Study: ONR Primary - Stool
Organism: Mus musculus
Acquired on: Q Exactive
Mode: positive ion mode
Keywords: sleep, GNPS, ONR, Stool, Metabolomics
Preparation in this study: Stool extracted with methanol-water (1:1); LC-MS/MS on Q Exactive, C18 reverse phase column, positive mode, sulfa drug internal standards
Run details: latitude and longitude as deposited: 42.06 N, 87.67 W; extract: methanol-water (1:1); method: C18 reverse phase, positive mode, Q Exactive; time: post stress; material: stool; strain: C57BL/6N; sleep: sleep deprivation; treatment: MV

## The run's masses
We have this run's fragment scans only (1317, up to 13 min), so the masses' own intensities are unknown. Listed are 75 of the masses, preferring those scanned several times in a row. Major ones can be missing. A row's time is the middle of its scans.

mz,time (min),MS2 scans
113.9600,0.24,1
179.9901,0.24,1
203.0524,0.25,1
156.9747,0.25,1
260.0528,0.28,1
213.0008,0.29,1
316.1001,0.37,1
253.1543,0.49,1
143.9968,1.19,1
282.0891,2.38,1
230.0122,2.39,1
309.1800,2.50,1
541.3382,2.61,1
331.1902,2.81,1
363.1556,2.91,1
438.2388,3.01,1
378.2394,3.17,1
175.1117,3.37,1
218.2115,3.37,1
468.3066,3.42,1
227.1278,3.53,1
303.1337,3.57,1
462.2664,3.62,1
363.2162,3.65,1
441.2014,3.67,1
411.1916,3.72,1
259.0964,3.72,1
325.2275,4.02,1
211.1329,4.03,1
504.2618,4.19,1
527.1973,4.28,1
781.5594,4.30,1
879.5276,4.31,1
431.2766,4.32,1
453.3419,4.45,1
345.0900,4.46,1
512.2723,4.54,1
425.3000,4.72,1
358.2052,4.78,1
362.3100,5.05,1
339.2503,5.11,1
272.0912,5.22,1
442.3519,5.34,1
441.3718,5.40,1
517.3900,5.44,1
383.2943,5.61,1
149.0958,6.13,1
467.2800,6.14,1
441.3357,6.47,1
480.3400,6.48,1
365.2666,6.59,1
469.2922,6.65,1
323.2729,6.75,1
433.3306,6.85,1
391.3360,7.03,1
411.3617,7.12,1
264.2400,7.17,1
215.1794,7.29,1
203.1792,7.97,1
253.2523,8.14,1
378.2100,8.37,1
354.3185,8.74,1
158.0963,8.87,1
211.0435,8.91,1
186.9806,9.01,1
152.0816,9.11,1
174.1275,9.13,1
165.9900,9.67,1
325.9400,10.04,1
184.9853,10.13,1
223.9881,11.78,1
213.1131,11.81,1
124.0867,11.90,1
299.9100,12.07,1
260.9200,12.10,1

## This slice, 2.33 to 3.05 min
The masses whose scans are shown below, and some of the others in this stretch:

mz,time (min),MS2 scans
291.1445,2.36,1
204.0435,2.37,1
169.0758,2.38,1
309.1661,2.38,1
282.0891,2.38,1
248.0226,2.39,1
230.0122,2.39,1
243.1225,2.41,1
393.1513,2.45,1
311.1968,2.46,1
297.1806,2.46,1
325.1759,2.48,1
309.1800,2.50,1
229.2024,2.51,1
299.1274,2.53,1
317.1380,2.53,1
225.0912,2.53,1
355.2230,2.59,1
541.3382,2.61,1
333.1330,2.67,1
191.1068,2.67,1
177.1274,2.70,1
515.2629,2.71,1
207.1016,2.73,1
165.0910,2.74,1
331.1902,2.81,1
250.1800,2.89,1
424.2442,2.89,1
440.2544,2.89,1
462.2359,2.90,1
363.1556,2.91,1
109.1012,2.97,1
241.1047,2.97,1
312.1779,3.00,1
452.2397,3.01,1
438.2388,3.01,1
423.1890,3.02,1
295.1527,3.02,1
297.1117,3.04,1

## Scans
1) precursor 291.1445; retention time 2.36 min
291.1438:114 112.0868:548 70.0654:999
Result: Tentative formulas, best first: C14H19N4O3+ 0.86. If right, neutral C14H18N4O3, [M+H]+. Assuming C14H19N4O3+: fragments: 112.0868 C5H10N3+, 70.0654 C4H8N+. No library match.

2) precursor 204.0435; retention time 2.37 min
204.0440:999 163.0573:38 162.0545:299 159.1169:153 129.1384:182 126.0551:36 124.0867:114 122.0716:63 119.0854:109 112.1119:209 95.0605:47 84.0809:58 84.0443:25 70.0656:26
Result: Best ion formula, uncertain: C6H10N3O3S+. This scan alone may not settle the call.

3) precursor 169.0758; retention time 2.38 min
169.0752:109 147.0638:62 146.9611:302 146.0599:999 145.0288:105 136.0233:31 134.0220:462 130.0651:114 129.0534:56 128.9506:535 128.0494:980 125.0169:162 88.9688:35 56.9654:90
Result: Reads as calcium adduct ion (CaC5H13N4+). This scan alone may not settle the call. Estimated probability 0.72.

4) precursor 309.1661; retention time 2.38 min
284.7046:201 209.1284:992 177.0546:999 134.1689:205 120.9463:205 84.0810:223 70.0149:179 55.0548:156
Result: Fragments with one fitting formula: 84.0810 C5H10N+, 55.0548 C4H7+. Formula: undetermined. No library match.

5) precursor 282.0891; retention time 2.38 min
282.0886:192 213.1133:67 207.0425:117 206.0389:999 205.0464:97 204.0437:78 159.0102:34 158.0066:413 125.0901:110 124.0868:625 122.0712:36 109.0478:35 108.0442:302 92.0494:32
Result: Fragments with one fitting formula: 124.0868 C6H10N3+, 108.0442 C6H6NO+. Formula: undetermined. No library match.

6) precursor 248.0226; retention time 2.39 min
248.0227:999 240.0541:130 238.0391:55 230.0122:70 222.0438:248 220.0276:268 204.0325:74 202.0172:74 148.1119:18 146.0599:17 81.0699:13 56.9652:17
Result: Reads as calcium adduct ion (CaC10H10NO4+). Estimated probability 0.82.

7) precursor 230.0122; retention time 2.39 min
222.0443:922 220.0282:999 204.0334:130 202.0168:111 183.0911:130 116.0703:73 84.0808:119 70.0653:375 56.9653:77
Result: Losses from the precursor: CO to 202.0168. Formula: undetermined. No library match.

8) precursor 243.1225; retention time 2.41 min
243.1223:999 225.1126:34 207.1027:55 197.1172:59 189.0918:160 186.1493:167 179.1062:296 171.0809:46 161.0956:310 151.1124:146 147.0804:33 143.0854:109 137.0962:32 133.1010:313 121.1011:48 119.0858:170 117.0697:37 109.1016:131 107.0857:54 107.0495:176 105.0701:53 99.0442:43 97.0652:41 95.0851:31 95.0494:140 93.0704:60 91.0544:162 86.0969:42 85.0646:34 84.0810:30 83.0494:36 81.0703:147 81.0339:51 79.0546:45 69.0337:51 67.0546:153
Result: Losses from the precursor: CH2O2 to 197.1172, 3 H2O to 189.0918, CH2O2 + H2O to 179.1062, C6H10O5 to 81.0703. Fragments with one fitting formula: 137.0962 C9H13O+, 133.1010 C10H13+, 121.1011 C9H13+, 119.0858 C9H11+, 109.1016 C8H13+, 107.0857 C8H11+, 107.0495 C7H7O+, 105.0701 C8H9+, 99.0442 C5H7O2+, 97.0652 C6H9O+, 95.0851 C7H11+, 95.0494 C6H7O+, 93.0704 C7H9+, 91.0544 C7H7+, 86.0969 C5H12N+, 85.0646 C5H9O+, 84.0810 C5H10N+, 83.0494 C5H7O+, 81.0703 C6H9+, 81.0339 C5H5O+, 79.0546 C6H7+, 69.0337 C4H5O+, 67.0546 C5H7+. Formula: undetermined. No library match.

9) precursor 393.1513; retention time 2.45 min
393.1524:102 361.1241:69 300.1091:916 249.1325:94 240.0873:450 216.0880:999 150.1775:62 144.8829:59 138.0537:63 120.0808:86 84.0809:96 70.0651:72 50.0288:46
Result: Tentatively COC(=O)NC(C(=O)OC)C(O)Cc1c(C)nc2n(C)c3nc[nH]c3c(=O)n12 (C16H20N6O6, [M+H]+). Estimated probability 0.63.
Chance of each structure for C16H20N6O6 [M+H]+: 0.63 COC(=O)NC(C(=O)OC)C(O)Cc1c(C)nc2n(C)c3nc[nH]c3c(=O)n12 | 0.03 COC(=O)NC(CC(O)c1c(C)nc2n(C)c3nc[nH]c3c(=O)n12)C(=O)OC (in silico) | 0.34 other
Assigned peaks: 393.1524 C16H21N6O6+ (precursor) | 361.1241 C15H17N6O5+ loss of CH4O | 300.1091 C14H14N5O3+ loss of C2H7NO3 | 216.0880 C10H10N5O+ | 120.0808 C8H10N+ | 84.0809 C5H10N+ | 70.0651 C4H8N+

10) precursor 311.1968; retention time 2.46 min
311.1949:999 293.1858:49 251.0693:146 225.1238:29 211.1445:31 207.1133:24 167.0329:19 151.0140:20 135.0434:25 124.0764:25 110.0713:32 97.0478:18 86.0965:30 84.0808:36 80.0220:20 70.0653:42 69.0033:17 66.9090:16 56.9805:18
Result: Best ion formula, uncertain: C16H27N2O4+. This scan alone may not settle the call. Estimated probability 0.80.
Assigned peaks: 311.1949 C16H27N2O4+ (precursor) | 293.1858 C16H25N2O3+ loss of H2O | 225.1238 C11H17N2O3+ loss of C5H10O | 211.1445 C11H19N2O2+ | 207.1133 C11H15N2O2+ | 167.0329 C8H7O4+ | 135.0434 C8H7O2+ | 124.0764 C7H10NO+ | 86.0965 C5H12N+ | 84.0808 C5H10N+ | 70.0653 C4H8N+

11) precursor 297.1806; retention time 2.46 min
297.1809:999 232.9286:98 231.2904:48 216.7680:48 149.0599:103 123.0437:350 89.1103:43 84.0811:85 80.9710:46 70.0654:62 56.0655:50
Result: Ion C15H25N2O4+, likely [M+H]+ of C15H24N2O4; structure open. This scan alone may not settle the call. Estimated probability 0.78.
Assigned peaks: 297.1809 C15H25N2O4+ (precursor) | 149.0599 C9H9O2+ | 123.0437 C7H7O2+ | 84.0811 C5H10N+ | 70.0654 C4H8N+

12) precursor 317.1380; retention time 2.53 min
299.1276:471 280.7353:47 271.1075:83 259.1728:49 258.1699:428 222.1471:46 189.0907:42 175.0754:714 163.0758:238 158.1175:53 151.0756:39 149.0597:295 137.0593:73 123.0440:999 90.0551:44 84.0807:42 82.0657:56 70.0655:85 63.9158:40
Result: The ion is C18H21O5+. Estimated probability 1.00.
Assigned peaks: 299.1276 C18H19O4+ loss of H2O | 189.0907 C12H13O2+ | 175.0754 C11H11O2+ | 163.0758 C10H11O2+ | 149.0597 C9H9O2+ | 137.0593 C8H9O2+ | 123.0440 C7H7O2+

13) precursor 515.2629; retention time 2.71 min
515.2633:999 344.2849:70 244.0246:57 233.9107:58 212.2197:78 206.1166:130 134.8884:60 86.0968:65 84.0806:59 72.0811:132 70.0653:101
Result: Ion C28H36N4NaO4+, likely [M+Na]+ of C28H36N4O4; structure open. This ion alone may not settle the call. Estimated probability 0.82.
Assigned peaks: 515.2633 C28H36N4NaO4+ (precursor) | 206.1166 C12H16NO2+ | 86.0968 C5H12N+ | 84.0806 C5H10N+ | 72.0811 C4H10N+ | 70.0653 C4H8N+

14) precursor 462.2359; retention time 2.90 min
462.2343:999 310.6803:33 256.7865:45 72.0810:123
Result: Ion C25H33N3NaO4+, likely [M+Na]+ of C25H33N3O4; structure open. This ion alone may not settle the call. Estimated probability 0.87.
Assigned peaks: 462.2343 C25H33N3NaO4+ (precursor) | 72.0810 C4H10N+

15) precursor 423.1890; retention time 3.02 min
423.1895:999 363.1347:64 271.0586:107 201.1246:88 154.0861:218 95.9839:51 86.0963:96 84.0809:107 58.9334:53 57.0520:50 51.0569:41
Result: Ion C22H28N2NaO5+, likely [M+Na]+ of C22H28N2O5; structure open. This ion alone may not settle the call. Estimated probability 0.82.
Assigned peaks: 423.1895 C22H28N2NaO5+ (precursor) | 201.1246 C12H18NaO+ | 154.0861 C8H12NO2+ | 95.9839 C4O3+• | 86.0963 C5H12N+ | 84.0809 C5H10N+

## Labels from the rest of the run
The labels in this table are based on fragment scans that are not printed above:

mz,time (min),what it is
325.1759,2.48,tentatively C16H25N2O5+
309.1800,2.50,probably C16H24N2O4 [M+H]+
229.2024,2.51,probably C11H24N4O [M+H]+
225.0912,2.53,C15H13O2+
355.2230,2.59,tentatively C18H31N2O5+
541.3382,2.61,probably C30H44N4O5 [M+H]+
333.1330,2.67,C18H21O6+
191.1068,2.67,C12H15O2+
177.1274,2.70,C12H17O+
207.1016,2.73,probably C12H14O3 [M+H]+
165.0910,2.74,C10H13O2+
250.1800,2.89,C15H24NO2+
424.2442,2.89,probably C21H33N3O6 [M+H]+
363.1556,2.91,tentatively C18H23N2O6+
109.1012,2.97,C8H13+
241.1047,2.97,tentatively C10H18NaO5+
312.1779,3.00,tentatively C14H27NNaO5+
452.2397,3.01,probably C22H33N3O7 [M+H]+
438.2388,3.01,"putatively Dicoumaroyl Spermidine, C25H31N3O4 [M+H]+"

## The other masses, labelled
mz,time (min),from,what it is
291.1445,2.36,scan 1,unknown
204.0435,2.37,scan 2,tentatively C6H10N3O3S+
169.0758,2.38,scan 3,probably a calcium adduct ion
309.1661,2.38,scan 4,unknown
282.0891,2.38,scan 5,unknown
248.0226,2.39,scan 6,probably a calcium adduct ion
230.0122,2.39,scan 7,unknown
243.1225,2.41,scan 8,unknown
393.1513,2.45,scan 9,"tentatively COC(=O)NC(C(=O)OC)C(O)Cc1c(C)nc2n(C)c3nc[nH]c3c(=O)n12, C16H20N6O6 [M+H]+"
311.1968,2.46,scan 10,tentatively C16H27N2O4+
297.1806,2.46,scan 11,probably C15H24N2O4 [M+H]+
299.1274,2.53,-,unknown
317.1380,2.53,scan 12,C18H21O5+
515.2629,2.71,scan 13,probably C28H36N4O4 [M+Na]+
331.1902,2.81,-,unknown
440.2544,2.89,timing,probably [M+H]+ of the molecule that gives 462.2359 (C25H33N3O4)
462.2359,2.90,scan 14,probably C25H33N3O4 [M+Na]+
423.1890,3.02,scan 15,probably C22H28N2O5 [M+Na]+
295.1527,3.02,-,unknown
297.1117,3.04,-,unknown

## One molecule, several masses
- At 2.90 min, 2 masses probably come from one molecule, C25H33N3O4: 462.2359 [M+Na]+ and 440.2544 [M+H]+.